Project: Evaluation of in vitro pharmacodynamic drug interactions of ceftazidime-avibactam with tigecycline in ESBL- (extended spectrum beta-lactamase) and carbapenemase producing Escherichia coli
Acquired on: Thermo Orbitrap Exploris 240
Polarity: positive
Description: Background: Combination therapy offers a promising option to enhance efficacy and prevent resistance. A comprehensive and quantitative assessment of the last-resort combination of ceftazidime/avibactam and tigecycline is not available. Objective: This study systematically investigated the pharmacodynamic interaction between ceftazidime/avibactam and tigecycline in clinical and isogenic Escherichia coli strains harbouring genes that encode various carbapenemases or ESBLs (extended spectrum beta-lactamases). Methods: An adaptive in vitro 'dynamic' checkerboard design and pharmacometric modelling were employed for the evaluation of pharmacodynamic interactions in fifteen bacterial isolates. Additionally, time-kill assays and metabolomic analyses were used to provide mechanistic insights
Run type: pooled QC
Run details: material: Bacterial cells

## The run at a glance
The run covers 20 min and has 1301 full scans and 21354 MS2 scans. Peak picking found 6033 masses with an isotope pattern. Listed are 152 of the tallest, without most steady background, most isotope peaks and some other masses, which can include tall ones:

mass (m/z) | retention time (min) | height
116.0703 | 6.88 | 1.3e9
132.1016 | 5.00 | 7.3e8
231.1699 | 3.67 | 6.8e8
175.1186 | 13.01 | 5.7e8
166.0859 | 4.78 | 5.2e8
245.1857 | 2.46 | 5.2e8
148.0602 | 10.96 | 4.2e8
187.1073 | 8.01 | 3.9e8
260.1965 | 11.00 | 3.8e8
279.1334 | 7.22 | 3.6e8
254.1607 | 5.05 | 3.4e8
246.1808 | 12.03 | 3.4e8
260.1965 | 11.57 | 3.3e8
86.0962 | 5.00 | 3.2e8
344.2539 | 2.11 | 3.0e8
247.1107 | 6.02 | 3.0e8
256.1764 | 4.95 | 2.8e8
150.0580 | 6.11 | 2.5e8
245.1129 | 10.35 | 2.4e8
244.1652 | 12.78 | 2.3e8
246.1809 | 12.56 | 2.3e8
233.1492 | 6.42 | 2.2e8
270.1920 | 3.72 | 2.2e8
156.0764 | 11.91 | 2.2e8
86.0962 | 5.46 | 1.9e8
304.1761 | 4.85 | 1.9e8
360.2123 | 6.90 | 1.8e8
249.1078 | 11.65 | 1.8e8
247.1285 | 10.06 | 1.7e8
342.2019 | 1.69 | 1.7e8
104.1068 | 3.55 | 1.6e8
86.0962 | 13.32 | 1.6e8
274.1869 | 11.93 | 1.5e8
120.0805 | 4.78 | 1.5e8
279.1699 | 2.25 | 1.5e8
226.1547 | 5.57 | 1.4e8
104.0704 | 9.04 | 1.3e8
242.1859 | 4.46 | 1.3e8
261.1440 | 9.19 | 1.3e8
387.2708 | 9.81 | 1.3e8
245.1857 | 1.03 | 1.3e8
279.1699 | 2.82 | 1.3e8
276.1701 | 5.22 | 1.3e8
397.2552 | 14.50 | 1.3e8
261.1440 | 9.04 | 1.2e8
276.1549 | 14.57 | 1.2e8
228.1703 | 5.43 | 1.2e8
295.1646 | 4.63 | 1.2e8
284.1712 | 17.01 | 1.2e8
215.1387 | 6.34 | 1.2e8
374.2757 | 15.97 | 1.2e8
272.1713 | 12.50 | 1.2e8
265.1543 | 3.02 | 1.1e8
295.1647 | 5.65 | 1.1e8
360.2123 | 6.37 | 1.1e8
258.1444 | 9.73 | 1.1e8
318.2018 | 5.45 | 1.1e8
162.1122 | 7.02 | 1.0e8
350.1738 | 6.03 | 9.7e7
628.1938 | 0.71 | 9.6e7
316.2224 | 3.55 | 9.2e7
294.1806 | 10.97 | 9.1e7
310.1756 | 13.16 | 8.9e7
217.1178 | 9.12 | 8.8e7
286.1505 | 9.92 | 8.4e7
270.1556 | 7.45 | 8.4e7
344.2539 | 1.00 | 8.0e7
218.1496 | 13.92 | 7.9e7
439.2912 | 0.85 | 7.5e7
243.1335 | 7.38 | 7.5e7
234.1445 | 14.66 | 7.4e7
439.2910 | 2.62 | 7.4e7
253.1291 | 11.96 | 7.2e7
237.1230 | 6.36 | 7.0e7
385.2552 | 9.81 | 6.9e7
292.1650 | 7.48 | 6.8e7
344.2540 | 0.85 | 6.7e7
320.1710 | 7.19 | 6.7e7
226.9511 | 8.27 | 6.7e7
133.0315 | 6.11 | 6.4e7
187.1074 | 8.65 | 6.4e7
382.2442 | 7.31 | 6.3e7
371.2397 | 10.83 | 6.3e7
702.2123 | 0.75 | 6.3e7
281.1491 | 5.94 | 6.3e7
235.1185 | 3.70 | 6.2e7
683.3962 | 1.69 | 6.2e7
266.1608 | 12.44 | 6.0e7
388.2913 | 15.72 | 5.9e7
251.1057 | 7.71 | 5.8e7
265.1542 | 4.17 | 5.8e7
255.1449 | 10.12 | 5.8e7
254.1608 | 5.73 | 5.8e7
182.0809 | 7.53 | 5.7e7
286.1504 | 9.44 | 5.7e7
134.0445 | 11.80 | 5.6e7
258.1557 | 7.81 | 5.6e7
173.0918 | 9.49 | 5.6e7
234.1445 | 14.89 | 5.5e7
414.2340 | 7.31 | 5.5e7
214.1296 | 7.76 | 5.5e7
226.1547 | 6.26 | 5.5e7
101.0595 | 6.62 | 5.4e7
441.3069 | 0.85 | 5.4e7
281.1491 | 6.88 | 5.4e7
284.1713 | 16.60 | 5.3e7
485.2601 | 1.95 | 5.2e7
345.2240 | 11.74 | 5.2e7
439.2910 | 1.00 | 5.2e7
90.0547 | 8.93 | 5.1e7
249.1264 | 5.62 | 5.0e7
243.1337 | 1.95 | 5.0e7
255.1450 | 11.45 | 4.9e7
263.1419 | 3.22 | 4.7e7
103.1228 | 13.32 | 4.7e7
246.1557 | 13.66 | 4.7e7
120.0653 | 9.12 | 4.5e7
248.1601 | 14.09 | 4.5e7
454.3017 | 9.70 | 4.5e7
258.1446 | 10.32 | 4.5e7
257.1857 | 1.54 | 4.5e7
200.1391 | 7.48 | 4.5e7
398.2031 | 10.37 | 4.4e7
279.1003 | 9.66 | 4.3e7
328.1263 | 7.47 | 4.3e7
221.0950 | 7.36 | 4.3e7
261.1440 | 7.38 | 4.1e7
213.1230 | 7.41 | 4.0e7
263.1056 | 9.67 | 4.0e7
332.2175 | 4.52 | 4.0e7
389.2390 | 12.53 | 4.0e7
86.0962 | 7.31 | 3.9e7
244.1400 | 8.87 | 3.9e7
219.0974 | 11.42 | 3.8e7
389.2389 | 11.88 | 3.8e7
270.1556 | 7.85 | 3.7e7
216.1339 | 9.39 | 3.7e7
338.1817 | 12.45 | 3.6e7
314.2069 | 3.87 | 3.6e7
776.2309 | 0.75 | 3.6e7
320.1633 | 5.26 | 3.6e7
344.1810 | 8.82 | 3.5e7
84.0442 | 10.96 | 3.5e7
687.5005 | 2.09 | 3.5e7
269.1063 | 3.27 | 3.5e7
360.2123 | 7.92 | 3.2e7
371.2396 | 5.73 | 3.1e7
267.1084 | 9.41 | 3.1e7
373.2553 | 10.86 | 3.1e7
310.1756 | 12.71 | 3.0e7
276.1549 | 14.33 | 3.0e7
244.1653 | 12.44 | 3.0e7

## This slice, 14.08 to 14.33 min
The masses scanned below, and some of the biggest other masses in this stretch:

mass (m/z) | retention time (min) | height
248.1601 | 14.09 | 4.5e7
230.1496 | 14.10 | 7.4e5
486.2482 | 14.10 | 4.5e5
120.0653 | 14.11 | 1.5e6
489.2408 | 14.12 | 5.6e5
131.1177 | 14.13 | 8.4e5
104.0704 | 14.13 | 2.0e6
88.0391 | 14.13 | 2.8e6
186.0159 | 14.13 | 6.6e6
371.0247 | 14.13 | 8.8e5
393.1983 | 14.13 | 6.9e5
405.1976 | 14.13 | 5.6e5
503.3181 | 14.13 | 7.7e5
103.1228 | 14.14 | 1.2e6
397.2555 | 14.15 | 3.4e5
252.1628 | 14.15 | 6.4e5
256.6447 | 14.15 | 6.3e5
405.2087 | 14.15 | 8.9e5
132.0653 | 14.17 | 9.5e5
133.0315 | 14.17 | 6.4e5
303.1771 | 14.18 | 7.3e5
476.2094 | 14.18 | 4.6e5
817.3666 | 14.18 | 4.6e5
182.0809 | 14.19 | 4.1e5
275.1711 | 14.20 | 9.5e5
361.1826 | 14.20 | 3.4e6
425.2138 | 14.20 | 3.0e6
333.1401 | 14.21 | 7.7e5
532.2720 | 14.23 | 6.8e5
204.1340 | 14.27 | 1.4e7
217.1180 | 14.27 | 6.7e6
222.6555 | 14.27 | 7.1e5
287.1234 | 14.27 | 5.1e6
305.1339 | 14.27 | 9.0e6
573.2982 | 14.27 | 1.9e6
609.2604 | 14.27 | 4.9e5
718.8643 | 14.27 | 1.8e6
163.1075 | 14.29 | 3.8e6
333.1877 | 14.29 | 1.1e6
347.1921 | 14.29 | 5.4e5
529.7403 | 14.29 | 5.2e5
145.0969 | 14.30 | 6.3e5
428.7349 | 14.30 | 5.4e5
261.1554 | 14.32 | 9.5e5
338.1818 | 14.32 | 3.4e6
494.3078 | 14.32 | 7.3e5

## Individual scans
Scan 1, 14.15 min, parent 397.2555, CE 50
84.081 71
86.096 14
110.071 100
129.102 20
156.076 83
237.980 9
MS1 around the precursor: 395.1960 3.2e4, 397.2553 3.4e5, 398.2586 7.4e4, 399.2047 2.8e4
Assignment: Tentatively CC(C)CC(NC(=O)C(N)CCCCN)C(=O)NC(Cc1cnc[nH]1)C(=O)O or a related isomer (C18H32N6O4, [M+H]+). Class: Polypeptides.
Assigned peaks:
  84.081: C5H10N+
  86.096: C5H12N+
  110.071: C5H8N3+
  129.102: C6H13N2O+
  156.076: C6H10N3O2+
Structure candidates for C18H32N6O4 [M+H]+, most likely first:
  CC(C)CC(NC(=O)C(N)CCCCN)C(=O)NC(Cc1cnc[nH]1)C(=O)O, p=7%
  CCC(C)C(NC(=O)C(N)CCCCN)C(=O)NC(Cc1cnc[nH]1)C(=O)O, p=7%
  something else, p=86%

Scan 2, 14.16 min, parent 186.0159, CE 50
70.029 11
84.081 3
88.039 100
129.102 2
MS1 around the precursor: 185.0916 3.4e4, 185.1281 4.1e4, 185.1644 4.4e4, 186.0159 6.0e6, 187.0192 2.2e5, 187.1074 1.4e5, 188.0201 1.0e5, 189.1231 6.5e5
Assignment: Ion formula C3H9NO6P+; adduct and structure open.
Assigned peaks:
  70.029: C3H4NO+
  88.039: C3H6NO2+

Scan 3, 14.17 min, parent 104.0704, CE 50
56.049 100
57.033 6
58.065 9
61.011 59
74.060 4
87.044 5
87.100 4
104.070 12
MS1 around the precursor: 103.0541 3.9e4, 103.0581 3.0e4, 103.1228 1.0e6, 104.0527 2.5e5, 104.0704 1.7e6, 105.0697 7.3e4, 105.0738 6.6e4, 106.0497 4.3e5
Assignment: Likely formula C4H9NO2 ([M+H]+, ion C4H10NO2+).
Assigned peaks:
  56.049: C3H6N+
  57.033: C3H5O+
  58.065: C3H8N+
  87.044: C4H7O2+
  104.070: C4H10NO2+ (precursor)
Structure candidates for C4H9NO2 [M+H]+, most likely first:
  (3-aminooxetan-3-yl)methanol, NC1(CO)COC1, p=11%
  something else, p=89%

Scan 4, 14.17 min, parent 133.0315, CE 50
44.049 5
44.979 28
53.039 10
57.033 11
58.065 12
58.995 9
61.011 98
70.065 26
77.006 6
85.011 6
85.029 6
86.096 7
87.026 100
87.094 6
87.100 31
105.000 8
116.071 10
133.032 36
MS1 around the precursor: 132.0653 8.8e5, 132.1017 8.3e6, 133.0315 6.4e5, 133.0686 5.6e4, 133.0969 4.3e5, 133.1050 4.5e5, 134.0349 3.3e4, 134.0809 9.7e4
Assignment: Losses from the precursor: CH2O2 to 87.026. Low-mass fragments fit 57.033 C3H5O+, 53.039 C4H5+. Formula: undetermined. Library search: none. The spectrum may be mixed.

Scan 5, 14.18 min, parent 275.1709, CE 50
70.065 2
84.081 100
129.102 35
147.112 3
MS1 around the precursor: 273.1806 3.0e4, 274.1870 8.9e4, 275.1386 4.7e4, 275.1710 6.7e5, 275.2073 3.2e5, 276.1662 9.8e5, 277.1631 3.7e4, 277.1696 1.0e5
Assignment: Tentatively Lys-Gln, NCCCCC(N)C(=O)NC(CCC(N)=O)C(=O)O or a related isomer (C11H22N4O4, [M+H]+). Class: Carboxylic acids and derivatives.
Assigned peaks:
  84.081: C5H10N+
  129.102: C6H13N2O+

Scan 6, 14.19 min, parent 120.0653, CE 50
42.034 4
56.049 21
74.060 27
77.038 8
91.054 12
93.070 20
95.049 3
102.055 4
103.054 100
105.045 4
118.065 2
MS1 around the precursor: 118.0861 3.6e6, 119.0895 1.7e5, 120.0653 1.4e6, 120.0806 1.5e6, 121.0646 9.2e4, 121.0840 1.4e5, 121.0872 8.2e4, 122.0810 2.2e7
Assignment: Ion formula C4H10NO3+; adduct and structure open. The spectrum may be mixed.

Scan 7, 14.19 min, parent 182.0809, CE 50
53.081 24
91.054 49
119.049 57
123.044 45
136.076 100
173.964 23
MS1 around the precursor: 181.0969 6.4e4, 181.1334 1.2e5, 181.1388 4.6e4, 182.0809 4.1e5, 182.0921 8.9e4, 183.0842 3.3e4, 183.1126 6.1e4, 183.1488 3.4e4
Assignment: [M+H]+ of C9H11NO3, probably Tyrosine, NC(Cc1ccc(O)cc1)C(=O)O. Class: Carboxylic acids and derivatives.
Assigned peaks:
  91.054: C7H7+ benzyl/tropylium
  119.049: C8H7O+
  123.044: C7H7O2+
  136.076: C8H10NO+ tyrosine immonium
Structure candidates for C9H11NO3 [M+H]+, most likely first:
  Tyrosine, NC(Cc1ccc(O)cc1)C(=O)O, p=90%
  something else, p=10%

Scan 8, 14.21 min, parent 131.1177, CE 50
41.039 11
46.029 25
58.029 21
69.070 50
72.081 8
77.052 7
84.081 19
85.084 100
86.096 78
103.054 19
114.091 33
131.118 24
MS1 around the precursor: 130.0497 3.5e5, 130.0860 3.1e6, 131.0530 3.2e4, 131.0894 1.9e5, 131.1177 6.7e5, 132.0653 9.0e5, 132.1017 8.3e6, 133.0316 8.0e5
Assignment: Likely formula C6H14N2O ([M+H]+, ion C6H15N2O+).
Assigned peaks:
  41.039: C3H5+
  46.029: CH4NO+
  58.029: C2H4NO+
  69.070: C5H9+
  72.081: C4H10N+
  84.081: C5H10N+
  86.096: C5H12N+
  114.091: C6H12NO+
  131.118: C6H15N2O+ (precursor)
Structure candidates for C6H14N2O [M+H]+, most likely first:
  N-(5-aminopentyl)formamide, NCCCCCNC=O, p=45%
  something else, p=55%

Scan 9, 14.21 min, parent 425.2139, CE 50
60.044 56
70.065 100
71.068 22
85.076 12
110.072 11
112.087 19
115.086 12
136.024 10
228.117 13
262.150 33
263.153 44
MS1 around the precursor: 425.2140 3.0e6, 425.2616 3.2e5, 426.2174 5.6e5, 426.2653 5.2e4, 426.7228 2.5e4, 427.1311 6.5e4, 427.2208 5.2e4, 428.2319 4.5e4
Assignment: Tentatively Ser-Arg-Tyr, NC(N)=NCCCC(NC(=O)C(N)CO)C(=O)NC(Cc1ccc(O)cc1)C(=O)O or a related isomer (C18H28N6O6, [M+H]+). Class: Polypeptides.
Assigned peaks:
  60.044: C2H6NO+
  70.065: C4H8N+
  85.076: C4H9N2+
  110.072: C5H8N3+
  112.087: C5H10N3+
  115.086: C5H11N2O+
  136.024: C3H6NO5+
  262.150: C9H20N5O4+
Structure candidates for C18H28N6O6 [M+H]+, most likely first:
  Ser-Arg-Tyr, NC(N)=NCCCC(NC(=O)C(N)CO)C(=O)NC(Cc1ccc(O)cc1)C(=O)O, p=41%
  something else, p=59%

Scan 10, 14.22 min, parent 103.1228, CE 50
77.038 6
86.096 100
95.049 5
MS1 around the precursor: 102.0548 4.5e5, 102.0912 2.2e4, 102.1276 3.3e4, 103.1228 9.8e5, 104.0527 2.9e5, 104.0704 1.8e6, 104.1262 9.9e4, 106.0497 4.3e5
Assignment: [M+H]+ of C5H14N2, probably Cadaverine, NCCCCCN. Class: Organonitrogen compounds.
Assigned peaks:
  86.096: C5H12N+
Structure candidates for C5H14N2 [M+H]+, most likely first:
  Cadaverine, NCCCCCN, p=86%
  something else, p=14%

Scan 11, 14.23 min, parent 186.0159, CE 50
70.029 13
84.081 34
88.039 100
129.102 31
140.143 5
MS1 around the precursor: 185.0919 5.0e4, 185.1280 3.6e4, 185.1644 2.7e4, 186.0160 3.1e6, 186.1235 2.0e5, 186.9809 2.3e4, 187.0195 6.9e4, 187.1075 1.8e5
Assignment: [M+H]+ of C3H8NO6P, probably O-phosphoserine, NC(COP(=O)(O)O)C(=O)O.
Assigned peaks:
  70.029: C3H4NO+
  88.039: C3H6NO2+
Structure candidates for C3H8NO6P [M+H]+, most likely first:
  O-phosphoserine, NC(COP(=O)(O)O)C(=O)O, p=85%
  something else, p=15%

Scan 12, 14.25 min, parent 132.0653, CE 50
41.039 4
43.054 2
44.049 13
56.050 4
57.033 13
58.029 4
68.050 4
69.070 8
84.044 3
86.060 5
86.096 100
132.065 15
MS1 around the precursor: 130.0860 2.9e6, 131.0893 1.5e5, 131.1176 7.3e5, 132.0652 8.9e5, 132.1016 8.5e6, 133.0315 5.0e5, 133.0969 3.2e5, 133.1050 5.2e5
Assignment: Ion formula C5H10NO3+; adduct and structure open. Much of the strong signal is not assigned to this ion. The spectrum may be mixed.

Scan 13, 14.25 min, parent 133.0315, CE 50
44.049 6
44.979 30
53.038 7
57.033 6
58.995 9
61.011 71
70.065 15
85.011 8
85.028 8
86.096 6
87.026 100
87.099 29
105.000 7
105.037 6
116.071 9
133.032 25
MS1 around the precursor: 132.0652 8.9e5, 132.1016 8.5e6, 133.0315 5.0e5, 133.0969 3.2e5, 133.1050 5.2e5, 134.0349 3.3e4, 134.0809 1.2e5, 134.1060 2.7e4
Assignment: Losses from the precursor: CH2O2 to 87.026. Low-mass fragments fit 85.028 C4H5O2+, 57.033 C3H5O+, 53.038 C4H5+. Formula: undetermined. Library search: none. The spectrum may be mixed.

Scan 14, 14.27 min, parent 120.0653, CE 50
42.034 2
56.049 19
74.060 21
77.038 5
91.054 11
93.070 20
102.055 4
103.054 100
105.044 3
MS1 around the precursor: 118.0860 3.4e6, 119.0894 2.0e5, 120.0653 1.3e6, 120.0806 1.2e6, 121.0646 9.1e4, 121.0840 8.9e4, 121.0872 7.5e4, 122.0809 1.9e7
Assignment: Ion formula C4H10NO3+; adduct and structure open.

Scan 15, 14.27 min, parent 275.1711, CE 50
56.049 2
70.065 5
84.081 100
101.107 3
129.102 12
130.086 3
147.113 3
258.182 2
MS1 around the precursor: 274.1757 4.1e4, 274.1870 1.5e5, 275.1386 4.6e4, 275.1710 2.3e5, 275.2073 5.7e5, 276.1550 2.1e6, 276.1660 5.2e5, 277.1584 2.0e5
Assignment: Tentatively Lys-Gln, NCCCCC(N)C(=O)NC(CCC(N)=O)C(=O)O or a related isomer (C11H22N4O4, [M+H]+). Class: Carboxylic acids and derivatives. The spectrum may be mixed.
Assigned peaks:
  70.065: C4H8N+
  84.081: C5H10N+
  129.102: C6H13N2O+

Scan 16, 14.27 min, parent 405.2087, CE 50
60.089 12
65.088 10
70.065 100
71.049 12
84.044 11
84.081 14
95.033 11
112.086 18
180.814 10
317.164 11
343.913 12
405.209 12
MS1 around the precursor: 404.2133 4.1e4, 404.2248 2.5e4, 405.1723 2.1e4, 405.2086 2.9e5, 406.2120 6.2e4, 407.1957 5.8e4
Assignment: Tentatively Arg-Thr-Glu, CC(O)C(NC(=O)C(N)CCCN=C(N)N)C(=O)NC(CCC(=O)O)C(=O)O or a related isomer (C15H28N6O7, [M+H]+). A better scan would help confirm this.
Assigned peaks:
  70.065: C4H8N+
  71.049: C4H7O+
  84.044: C4H6NO+
  84.081: C5H10N+
  112.086: C5H10N3+
  405.209: C15H29N6O7+ (precursor)

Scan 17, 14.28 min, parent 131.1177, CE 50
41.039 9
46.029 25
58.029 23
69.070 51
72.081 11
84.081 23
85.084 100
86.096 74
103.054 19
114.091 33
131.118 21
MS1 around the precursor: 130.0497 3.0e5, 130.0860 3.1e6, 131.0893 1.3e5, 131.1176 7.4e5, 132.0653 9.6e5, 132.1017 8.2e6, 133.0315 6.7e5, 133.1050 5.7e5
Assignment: Likely formula C6H14N2O ([M+H]+, ion C6H15N2O+). Class: Carboxylic acids and derivatives.
Assigned peaks:
  41.039: C3H5+
  46.029: CH4NO+
  58.029: C2H4NO+
  69.070: C5H9+
  72.081: C4H10N+
  84.081: C5H10N+
  86.096: C5H12N+
  114.091: C6H12NO+
  131.118: C6H15N2O+ (precursor)
Structure candidates for C6H14N2O [M+H]+, most likely first:
  N-(5-aminopentyl)formamide, NCCCCCNC=O, p=45%
  something else, p=55%

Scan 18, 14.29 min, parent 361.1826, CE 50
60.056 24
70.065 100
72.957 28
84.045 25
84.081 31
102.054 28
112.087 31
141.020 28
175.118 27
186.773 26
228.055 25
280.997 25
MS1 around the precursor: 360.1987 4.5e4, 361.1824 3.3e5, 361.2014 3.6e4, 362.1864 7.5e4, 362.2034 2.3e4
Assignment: Likely formula C13H24N6O6 ([M+H]+, ion C13H25N6O6+). A better scan would help confirm this.
Assigned peaks:
  70.065: C4H8N+
  84.045: C4H6NO+
  84.081: C5H10N+
  102.054: C4H8NO2+
  112.087: C5H10N3+
  175.118: C6H15N4O2+
Structure candidates for C13H24N6O6 [M+H]+, most likely first:
  GER, NCC(=O)NC(CCC(=O)O)C(=O)NC(CCCN=C(N)N)C(=O)O, p=44%
  something else, p=56%

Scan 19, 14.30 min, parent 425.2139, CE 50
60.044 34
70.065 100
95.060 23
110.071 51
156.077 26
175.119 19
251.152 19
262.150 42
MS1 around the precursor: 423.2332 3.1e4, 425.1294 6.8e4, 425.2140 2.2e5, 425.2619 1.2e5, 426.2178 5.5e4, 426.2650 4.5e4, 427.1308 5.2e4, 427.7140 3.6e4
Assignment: Likely formula C18H28N6O6 ([M+H]+, ion C18H29N6O6+). Class: Polypeptides.
Assigned peaks:
  60.044: C2H6NO+
  70.065: C4H8N+
  95.060: C5H7N2+
  110.071: C5H8N3+
  156.077: C6H10N3O2+
  175.119: C6H15N4O2+
  262.150: C9H20N5O4+
Structure candidates for C18H28N6O6 [M+H]+, most likely first:
  Ser-Arg-Tyr, NC(N)=NCCCC(NC(=O)C(N)CO)C(=O)NC(Cc1ccc(O)cc1)C(=O)O, p=27%
  something else, p=73%

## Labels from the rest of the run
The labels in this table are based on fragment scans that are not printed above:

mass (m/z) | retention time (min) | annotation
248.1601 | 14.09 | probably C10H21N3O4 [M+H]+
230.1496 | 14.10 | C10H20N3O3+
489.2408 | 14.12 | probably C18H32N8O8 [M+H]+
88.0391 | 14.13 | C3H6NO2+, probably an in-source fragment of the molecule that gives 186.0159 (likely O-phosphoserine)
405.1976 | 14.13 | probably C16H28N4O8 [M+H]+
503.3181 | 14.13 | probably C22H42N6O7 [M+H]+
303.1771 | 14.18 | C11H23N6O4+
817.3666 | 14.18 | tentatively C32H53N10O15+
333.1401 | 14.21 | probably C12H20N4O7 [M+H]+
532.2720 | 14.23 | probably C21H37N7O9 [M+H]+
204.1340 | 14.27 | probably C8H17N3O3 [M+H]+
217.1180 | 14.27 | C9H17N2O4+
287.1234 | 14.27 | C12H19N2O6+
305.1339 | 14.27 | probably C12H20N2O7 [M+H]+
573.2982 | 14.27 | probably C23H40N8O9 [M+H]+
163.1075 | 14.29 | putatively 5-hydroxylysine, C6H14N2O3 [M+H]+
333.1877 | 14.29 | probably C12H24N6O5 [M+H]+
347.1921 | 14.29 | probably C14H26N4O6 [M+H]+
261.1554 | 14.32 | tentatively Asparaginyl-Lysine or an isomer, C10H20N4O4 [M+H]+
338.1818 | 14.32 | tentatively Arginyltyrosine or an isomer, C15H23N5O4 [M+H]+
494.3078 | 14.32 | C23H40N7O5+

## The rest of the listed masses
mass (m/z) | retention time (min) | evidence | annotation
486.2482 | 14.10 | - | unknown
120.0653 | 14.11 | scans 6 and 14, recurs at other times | probably C4H10NO3+ (the spectrum may be mixed) (perhaps background, or a peak's tail)
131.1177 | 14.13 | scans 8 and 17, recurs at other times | probably C6H14N2O [M+H]+ (perhaps background, or a peak's tail)
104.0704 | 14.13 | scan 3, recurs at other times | probably C4H9NO2 [M+H]+ (perhaps background, or a peak's tail)
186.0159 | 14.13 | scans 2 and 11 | likely O-phosphoserine, C3H8NO6P [M+H]+
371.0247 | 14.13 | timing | probably [2M+H]+ of the molecule that gives 186.0159 (likely O-phosphoserine)
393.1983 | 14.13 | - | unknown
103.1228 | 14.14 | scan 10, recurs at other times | likely Cadaverine, C5H14N2 [M+H]+ (perhaps background, or a peak's tail)
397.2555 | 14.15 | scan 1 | tentatively CC(C)CC(NC(=O)C(N)CCCCN)C(=O)NC(Cc1cnc[nH]1)C(=O)O or an isomer, C18H32N6O4 [M+H]+
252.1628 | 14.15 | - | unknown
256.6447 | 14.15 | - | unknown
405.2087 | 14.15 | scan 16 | tentatively Arg-Thr-Glu or an isomer, C15H28N6O7 [M+H]+
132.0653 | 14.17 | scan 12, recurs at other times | probably C5H10NO3+ (the spectrum may be mixed) (perhaps background, or a peak's tail)
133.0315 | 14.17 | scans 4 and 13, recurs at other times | unknown (perhaps background, or a peak's tail)
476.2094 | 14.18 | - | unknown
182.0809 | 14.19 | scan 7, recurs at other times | likely Tyrosine, C9H11NO3 [M+H]+ (perhaps background, or a peak's tail)
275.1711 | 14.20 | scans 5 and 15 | tentatively Lys-Gln or an isomer, C11H22N4O4 [M+H]+
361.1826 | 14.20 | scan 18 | probably C13H24N6O6 [M+H]+
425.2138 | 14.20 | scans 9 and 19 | tentatively Ser-Arg-Tyr or an isomer, C18H28N6O6 [M+H]+
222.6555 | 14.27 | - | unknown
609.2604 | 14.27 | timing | probably [2M+H]+ of the molecule that gives 305.1339 (C12H20N2O7)
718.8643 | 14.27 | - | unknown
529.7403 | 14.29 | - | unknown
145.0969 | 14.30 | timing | probably [M+H-H2O]+ of the molecule that gives 163.1075 (putatively 5-hydroxylysine)
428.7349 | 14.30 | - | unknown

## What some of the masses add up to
- At 14.13 min, 3 masses probably come from one molecule, likely O-phosphoserine (C3H8NO6P): 186.0159 [M+H]+, 371.0247 [2M+H]+ and 88.0391 fragment.
- At 14.27 min, 2 masses probably come from one molecule, C12H20N2O7: 305.1339 [M+H]+ and 609.2604 [2M+H]+.
- At 14.29 min, 2 masses probably come from one molecule, putatively 5-hydroxylysine (C6H14N2O3): 163.1075 [M+H]+ and 145.0969 [M+H-H2O]+.